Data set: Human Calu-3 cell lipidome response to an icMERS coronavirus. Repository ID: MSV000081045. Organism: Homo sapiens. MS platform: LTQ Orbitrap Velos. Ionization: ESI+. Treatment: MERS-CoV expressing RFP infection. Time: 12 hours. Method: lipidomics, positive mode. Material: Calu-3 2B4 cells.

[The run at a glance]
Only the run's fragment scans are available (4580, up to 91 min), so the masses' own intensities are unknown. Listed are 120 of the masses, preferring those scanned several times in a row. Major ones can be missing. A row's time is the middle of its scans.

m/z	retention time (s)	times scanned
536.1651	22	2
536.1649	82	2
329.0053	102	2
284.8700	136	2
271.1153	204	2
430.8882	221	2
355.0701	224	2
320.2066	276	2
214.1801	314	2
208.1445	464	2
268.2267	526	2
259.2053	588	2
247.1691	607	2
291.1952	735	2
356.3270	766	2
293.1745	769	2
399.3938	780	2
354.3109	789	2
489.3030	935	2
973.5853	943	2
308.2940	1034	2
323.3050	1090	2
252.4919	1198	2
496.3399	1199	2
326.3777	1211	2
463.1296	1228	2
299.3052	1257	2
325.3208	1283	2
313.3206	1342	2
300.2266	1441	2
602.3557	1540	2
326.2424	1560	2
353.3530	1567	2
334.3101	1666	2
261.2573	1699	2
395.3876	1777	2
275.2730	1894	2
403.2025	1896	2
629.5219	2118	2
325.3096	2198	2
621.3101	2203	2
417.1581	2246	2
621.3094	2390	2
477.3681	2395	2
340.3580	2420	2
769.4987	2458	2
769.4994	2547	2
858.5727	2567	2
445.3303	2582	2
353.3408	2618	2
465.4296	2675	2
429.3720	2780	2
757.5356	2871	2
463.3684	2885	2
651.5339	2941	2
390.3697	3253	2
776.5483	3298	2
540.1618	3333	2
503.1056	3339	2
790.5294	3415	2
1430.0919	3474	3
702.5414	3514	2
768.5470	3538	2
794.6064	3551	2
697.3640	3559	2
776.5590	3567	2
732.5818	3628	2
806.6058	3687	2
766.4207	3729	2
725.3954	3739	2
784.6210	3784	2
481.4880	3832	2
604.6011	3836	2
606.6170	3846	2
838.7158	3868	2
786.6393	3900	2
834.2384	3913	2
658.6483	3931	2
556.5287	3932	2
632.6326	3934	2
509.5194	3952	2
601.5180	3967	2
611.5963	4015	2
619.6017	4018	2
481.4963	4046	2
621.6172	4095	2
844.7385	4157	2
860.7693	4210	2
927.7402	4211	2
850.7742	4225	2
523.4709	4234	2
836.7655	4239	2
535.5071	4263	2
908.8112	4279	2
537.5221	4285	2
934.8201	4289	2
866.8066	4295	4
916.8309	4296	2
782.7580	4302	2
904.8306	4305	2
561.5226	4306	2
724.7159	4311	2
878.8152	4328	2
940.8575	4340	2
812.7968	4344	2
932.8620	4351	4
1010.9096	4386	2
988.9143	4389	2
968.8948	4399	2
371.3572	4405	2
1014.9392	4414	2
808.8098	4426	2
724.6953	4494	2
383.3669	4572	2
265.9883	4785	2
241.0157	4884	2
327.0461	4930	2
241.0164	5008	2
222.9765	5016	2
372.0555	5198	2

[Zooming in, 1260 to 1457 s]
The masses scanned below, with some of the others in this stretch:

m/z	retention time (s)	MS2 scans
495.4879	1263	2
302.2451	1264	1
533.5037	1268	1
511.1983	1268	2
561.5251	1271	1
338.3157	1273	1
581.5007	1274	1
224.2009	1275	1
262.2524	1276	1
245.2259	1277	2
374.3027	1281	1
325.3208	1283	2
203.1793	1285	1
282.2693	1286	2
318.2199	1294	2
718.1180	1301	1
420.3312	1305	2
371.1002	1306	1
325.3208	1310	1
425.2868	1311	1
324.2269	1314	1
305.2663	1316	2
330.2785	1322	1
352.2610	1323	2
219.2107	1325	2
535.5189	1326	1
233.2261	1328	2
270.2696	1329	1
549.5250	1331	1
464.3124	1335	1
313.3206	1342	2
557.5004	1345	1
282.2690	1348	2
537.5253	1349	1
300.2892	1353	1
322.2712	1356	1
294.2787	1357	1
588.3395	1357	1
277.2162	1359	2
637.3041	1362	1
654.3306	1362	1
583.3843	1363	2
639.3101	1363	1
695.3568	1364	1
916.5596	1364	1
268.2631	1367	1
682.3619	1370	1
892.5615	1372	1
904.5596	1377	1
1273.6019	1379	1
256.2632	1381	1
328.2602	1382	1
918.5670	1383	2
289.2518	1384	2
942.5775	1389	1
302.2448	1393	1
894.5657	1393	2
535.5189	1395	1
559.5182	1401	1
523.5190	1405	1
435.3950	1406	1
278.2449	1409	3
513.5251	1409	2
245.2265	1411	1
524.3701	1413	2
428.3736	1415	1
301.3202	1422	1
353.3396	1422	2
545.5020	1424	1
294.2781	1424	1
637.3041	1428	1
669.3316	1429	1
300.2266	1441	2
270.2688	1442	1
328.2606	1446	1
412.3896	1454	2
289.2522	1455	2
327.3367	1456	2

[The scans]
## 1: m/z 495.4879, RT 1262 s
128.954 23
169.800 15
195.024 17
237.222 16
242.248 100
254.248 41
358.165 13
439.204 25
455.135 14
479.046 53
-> Best ion formula, uncertain: C31H63N2O2+.

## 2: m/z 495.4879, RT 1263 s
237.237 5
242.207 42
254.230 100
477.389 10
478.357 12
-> Best ion formula, uncertain: C31H63N2O2+. A better scan would help confirm this. Some main peaks are unassigned, so the spectrum may be mixed.

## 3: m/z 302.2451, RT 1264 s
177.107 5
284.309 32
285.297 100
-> Ion formula C18H33NNaO+; adduct and structure open. Another ion of the same compound would help confirm this.

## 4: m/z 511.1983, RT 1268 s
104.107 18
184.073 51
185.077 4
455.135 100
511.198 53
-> Losses from the precursor: C4H8 to 455.135. By mass alone: 104.107 C5H14NO+. Often a marker: 104.107 (choline); isomers are possible. No confident formula. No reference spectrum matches.

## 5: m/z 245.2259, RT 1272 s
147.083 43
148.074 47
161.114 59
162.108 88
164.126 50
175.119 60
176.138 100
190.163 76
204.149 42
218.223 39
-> Best ion formula, uncertain: C18H29+. Another ion of the same compound would help confirm this. Some main peaks are unassigned, so the spectrum may be mixed.

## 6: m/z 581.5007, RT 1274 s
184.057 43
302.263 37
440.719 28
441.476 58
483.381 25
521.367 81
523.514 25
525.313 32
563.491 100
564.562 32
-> Best ion formula, uncertain: C36H66N2NaO2+. Another ion of the same compound would help confirm this.

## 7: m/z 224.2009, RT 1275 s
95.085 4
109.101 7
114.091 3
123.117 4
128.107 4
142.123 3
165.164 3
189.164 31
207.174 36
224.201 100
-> Tentatively the lipid FA 14:2 amide (C14H25NO, [M+H]+).
Fragment ions: m/z 95.085 C7H11+; m/z 109.101 C8H13+; m/z 114.091 C6H12NO+; m/z 123.117 C9H15+; m/z 128.107 C7H14NO+ (C7H12 lost); m/z 142.123 C8H16NO+ (C6H10 lost); m/z 165.164 C12H21+ (C2H5NO lost); m/z 189.164 C14H21+ (H2O + NH3 lost); m/z 207.174 C14H23O+ (NH3 lost); m/z 224.201 C14H26NO+ (precursor)

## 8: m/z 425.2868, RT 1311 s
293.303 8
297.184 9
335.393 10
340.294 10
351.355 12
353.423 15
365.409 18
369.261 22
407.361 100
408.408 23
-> Best ion formula, uncertain: C22H42NaO6+. Another ion of the same compound would help confirm this.

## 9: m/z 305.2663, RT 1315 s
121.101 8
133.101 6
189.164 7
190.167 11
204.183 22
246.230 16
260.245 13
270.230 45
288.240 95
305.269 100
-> Ion formula C20H34NO+; adduct and structure open. What was isolated is the M+1 isotope of that ion.

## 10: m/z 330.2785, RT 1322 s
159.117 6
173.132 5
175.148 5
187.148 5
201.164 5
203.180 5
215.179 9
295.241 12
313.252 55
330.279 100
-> Ion formula C22H36NO+; adduct and structure open.
Fragment ions: m/z 159.117 C12H15+; m/z 173.132 C13H17+; m/z 175.148 C13H19+; m/z 187.148 C14H19+; m/z 201.164 C15H21+; m/z 203.180 C15H23+; m/z 215.179 C16H23+; m/z 295.241 C22H31+ (H2O + NH3 lost); m/z 313.252 C22H33O+ (NH3 lost); m/z 330.279 C22H36NO+ (precursor)

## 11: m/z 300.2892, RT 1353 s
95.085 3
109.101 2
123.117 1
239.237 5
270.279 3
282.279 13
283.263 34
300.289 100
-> [M+H]+ of C18H37NO2; probably Palmitoylethanolamide, CCCCCCCCCCCCCCCC(=O)NCCO or a near isomer.
Fragment ions: m/z 95.085 C7H11+; m/z 109.101 C8H13+; m/z 123.117 C9H15+; m/z 239.237 C16H31O+ (C2H7NO lost); m/z 270.279 C17H36NO+ (CH2O lost); m/z 282.279 C18H36NO+ (H2O lost); m/z 283.263 C18H35O2+ (NH3 lost); m/z 300.289 C18H38NO2+ (precursor)

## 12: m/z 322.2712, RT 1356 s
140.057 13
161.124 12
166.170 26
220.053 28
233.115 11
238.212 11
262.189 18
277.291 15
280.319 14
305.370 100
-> Elutes with scan 11, and together they fit one molecule, C18H37NO2, as [M+H]+ there and [M+Na]+ here. That would make the ion C18H37NNaO2+.

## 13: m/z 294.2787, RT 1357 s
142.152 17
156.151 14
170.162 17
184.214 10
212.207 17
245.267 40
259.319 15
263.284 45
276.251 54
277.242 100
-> Ion formula C19H36NO+; adduct and structure open. A better scan would help confirm this. Some main peaks are unassigned, so the spectrum may be mixed.

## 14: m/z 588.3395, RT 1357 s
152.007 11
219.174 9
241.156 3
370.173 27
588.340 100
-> Likely CC(C)(C)c1cc(Cn2c(=O)[nH]c(=O)n(Cc3cc(C(C)(C)C)c(O)c(C(C)(C)C)c3)c2=O)cc(C(C)(C)C)c1O (C33H47N3O5, [M+Na]+). Class: Benzene and substituted derivatives.
Chance of each structure for C33H47N3O5 [M+Na]+: CC(C)(C)c1cc(Cn2c(=O)[nH]c(=O)n(Cc3cc(C(C)(C)C)c(O)c(C(C)(C)C)c3)c2=O)cc(C(C)(C)C)c1O (0.75); none of these (0.25)
Fragment ions: m/z 152.007 C3H3N3NaO3+; m/z 219.174 C15H23O+ (piece *Cc1cc(C(C)(C)C)c(O)c(C(C)(C)C)c1); m/z 241.156 C15H22NaO+; m/z 370.173 C18H25N3NaO4+; m/z 588.340 C33H47N3NaO5+ (precursor)

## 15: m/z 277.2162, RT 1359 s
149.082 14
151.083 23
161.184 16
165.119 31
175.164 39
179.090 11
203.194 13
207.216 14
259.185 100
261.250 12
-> Ion formula C18H29O2+; adduct and structure open. A better scan would help confirm this. Some main peaks are unassigned, so the spectrum may be mixed.

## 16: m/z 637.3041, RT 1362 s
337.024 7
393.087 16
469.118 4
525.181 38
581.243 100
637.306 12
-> Best ion formula, uncertain: C33H51O8P2+. Another ion of the same compound would help confirm this.
Fragment ions: m/z 337.024 C11H15O8P2+; m/z 393.087 C15H23O8P2+; m/z 469.118 C21H27O8P2+; m/z 525.181 C25H35O8P2+; m/z 581.243 C29H43O8P2+ (C4H8 lost); m/z 637.306 C33H51O8P2+ (precursor)

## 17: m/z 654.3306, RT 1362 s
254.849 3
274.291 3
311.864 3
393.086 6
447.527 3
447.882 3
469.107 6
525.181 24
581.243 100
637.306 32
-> Best ion formula, uncertain: C33H54NO8P2+.
Chance of each structure for C33H50O8P2 [M+NH4]+: CC(C)(C)c1ccc(OP2(=O)OCC3(CO2)COP(=O)(Oc2ccc(C(C)(C)C)cc2C(C)(C)C)OC3)c(C(C)(C)C)c1 (0.33); none of these (0.67)
Fragment ions: m/z 393.086 C15H23O8P2+; m/z 525.181 C25H35O8P2+; m/z 581.243 C29H43O8P2+ (C4H11N lost); m/z 637.306 C33H51O8P2+ (NH3 lost)

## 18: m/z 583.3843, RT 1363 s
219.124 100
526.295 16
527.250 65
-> Tentatively CC(C)(C)c1cc(Cn2c(=O)[nH]c(=O)n(Cc3cc(C(C)(C)C)c(O)c(C(C)(C)C)c3)c2=O)cc(C(C)(C)C)c1O (C33H47N3O5, [M+NH4]+). Class: Benzene and substituted derivatives. Another ion of the same compound would help confirm this.
Fragment ions: m/z 219.124 C11H15N4O+

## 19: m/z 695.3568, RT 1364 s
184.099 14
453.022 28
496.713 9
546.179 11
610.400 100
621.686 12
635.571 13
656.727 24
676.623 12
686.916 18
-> Best ion formula, uncertain: C35H57N2O8P2+. Another ion of the same compound would help confirm this. Some main peaks are unassigned, so the spectrum may be mixed.

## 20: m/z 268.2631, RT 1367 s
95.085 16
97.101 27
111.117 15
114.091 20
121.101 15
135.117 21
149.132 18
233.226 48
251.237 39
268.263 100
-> Tentatively the lipid FA 17:1 amide (C17H33NO, [M+H]+).
Fragment ions: m/z 95.085 C7H11+; m/z 97.101 C7H13+; m/z 111.117 C8H15+; m/z 114.091 C6H12NO+; m/z 121.101 C9H13+; m/z 135.117 C10H15+; m/z 233.226 C17H29+ (H2O + NH3 lost); m/z 251.237 C17H31O+ (NH3 lost); m/z 268.263 C17H34NO+ (precursor)

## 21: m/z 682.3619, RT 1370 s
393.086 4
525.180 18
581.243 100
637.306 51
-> Losses from the precursor: C2H7N to 637.306. Formula candidates: C31H56NO15+, score 0.44. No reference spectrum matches.

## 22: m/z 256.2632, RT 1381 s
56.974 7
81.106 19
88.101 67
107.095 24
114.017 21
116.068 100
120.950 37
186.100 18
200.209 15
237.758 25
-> Best ion formula, uncertain: C16H34NO+. A better scan would help confirm this. Some main peaks are unassigned, so the spectrum may be mixed.

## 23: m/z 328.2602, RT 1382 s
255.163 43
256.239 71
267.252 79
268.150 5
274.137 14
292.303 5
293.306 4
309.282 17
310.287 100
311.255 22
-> Ion formula C20H35NNaO+; adduct and structure open. Another ion of the same compound would help confirm this. Some main peaks are unassigned, so the spectrum may be mixed.

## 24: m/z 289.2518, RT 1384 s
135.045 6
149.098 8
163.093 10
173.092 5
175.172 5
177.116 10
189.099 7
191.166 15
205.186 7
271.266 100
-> Ion formula C20H33O+; adduct and structure open. A better scan would help confirm this. Some main peaks are unassigned, so the spectrum may be mixed.

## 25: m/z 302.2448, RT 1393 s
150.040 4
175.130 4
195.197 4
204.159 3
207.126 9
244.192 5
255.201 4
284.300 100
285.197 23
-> Ion formula C18H33NNaO+; adduct and structure open. Another ion of the same compound would help confirm this.

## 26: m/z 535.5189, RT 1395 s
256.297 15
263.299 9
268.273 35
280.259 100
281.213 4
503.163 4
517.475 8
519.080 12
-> Best ion formula, uncertain: C34H67N2O2+. Another ion of the same compound would help confirm this. Some main peaks are unassigned, so the spectrum may be mixed.

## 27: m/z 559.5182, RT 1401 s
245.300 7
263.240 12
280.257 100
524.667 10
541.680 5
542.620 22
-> Best ion formula, uncertain: C36H67N2O2+. Another ion of the same compound would help confirm this. Some main peaks are unassigned, so the spectrum may be mixed.

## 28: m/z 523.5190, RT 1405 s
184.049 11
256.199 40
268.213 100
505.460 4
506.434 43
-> Ion formula C33H67N2O2+; adduct and structure open. A better scan would help confirm this.

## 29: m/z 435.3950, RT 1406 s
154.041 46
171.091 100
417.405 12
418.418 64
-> Best ion formula, uncertain: C27H51N2O2+. A better scan would help confirm this.

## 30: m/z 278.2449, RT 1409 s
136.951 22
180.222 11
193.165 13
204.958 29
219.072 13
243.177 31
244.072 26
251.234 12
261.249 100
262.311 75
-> Best ion formula, uncertain: C16H33NNaO+. Another ion of the same compound would help confirm this. Some main peaks are unassigned, so the spectrum may be mixed.

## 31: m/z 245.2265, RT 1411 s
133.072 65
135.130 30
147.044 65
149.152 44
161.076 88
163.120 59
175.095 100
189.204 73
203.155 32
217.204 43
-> Best ion formula, uncertain: C18H29+. A better scan would help confirm this. Some main peaks are unassigned, so the spectrum may be mixed.

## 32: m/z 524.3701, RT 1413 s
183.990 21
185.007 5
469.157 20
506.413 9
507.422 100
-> Best ion formula, uncertain: C26H55NO7P+. A better scan would help confirm this. Some main peaks are unassigned, so the spectrum may be mixed.

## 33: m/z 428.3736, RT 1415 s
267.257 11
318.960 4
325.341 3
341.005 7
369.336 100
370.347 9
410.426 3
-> Best ion formula, uncertain: C25H50NO4+. A better scan would help confirm this.
Fragment ions: m/z 369.336 C23H45O3+ (C2H5NO lost)

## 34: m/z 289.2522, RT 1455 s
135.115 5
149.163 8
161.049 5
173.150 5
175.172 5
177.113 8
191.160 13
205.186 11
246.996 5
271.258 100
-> Ion formula C20H33O+; adduct and structure open. A better scan would help confirm this. Some main peaks are unassigned, so the spectrum may be mixed.

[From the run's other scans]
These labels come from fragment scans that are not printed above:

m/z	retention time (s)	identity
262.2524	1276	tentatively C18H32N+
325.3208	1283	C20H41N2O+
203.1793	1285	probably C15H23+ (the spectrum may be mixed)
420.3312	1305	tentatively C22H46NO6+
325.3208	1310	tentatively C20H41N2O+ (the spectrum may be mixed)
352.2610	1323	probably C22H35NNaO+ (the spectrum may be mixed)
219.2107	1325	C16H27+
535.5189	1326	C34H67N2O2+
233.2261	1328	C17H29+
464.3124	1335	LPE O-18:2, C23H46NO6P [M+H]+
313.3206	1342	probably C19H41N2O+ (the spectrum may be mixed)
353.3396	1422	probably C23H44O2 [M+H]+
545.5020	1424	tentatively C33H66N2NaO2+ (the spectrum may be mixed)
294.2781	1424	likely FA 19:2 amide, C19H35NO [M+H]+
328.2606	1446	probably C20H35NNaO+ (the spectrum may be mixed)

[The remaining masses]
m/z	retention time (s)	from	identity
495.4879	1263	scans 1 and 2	tentatively C31H63N2O2+
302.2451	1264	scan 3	probably C18H33NNaO+
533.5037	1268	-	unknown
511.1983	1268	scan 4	unknown
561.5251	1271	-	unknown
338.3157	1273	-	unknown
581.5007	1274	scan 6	tentatively C36H66N2NaO2+
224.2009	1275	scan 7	tentatively FA 14:2 amide, C14H25NO [M+H]+
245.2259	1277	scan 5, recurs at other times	tentatively C18H29+ (the spectrum may be mixed) (perhaps background, or a peak's tail)
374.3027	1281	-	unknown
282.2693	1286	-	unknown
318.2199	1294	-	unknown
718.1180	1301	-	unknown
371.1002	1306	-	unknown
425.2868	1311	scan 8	tentatively C22H42NaO6+
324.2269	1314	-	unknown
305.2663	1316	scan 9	perhaps an isotope peak of C20H34NO+
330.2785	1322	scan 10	C22H36NO+
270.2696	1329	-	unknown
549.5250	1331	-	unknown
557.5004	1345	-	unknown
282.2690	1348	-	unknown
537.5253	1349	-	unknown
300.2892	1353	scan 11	likely Palmitoylethanolamide or an isomer, C18H37NO2 [M+H]+
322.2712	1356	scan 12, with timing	probably [M+Na]+ of the molecule that gives 300.2892 (likely Palmitoylethanolamide or an isomer)
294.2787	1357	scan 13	probably C19H36NO+ (the spectrum may be mixed)
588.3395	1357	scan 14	likely CC(C)(C)c1cc(Cn2c(=O)[nH]c(=O)n(Cc3cc(C(C)(C)C)c(O)c(C(C)(C)C)c3)c2=O)cc(C(C)(C)C)c1O, C33H47N3O5 [M+Na]+, usually a lab contaminant
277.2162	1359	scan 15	probably C18H29O2+ (the spectrum may be mixed)
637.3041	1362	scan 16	tentatively C33H51O8P2+
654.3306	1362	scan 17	tentatively C33H54NO8P2+
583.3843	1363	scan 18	tentatively CC(C)(C)c1cc(Cn2c(=O)[nH]c(=O)n(Cc3cc(C(C)(C)C)c(O)c(C(C)(C)C)c3)c2=O)cc(C(C)(C)C)c1O, C33H47N3O5 [M+NH4]+, usually a lab contaminant
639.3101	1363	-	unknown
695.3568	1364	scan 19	tentatively C35H57N2O8P2+ (the spectrum may be mixed)
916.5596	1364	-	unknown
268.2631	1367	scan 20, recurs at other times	tentatively FA 17:1 amide, C17H33NO [M+H]+, usually a lab contaminant (perhaps background, or a peak's tail)
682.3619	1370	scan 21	unknown
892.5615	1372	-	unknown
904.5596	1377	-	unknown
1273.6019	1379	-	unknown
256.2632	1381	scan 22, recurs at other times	tentatively C16H34NO+ (the spectrum may be mixed) (perhaps background, or a peak's tail)
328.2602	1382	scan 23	probably C20H35NNaO+ (the spectrum may be mixed)
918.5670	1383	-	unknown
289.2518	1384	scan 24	probably C20H33O+ (the spectrum may be mixed)
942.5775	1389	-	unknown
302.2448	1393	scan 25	probably C18H33NNaO+
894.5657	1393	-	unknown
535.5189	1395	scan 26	tentatively C34H67N2O2+ (the spectrum may be mixed)
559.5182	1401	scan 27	tentatively C36H67N2O2+ (the spectrum may be mixed)
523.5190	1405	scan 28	probably C33H67N2O2+
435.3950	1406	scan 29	tentatively C27H51N2O2+
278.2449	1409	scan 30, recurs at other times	tentatively C16H33NNaO+ (the spectrum may be mixed) (perhaps background, or a peak's tail)
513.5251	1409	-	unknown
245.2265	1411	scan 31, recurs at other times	tentatively C18H29+ (the spectrum may be mixed) (perhaps background, or a peak's tail)
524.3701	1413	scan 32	tentatively C26H55NO7P+ (the spectrum may be mixed)
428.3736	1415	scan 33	tentatively C25H50NO4+
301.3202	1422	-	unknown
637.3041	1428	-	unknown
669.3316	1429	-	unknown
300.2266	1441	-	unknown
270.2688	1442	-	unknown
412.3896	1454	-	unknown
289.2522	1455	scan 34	probably C20H33O+ (the spectrum may be mixed)
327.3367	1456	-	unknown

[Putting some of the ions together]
- At 1353 s, 2 masses probably come from one molecule, likely Palmitoylethanolamide or an isomer (C18H37NO2): 300.2892 [M+H]+ and 322.2712 [M+Na]+.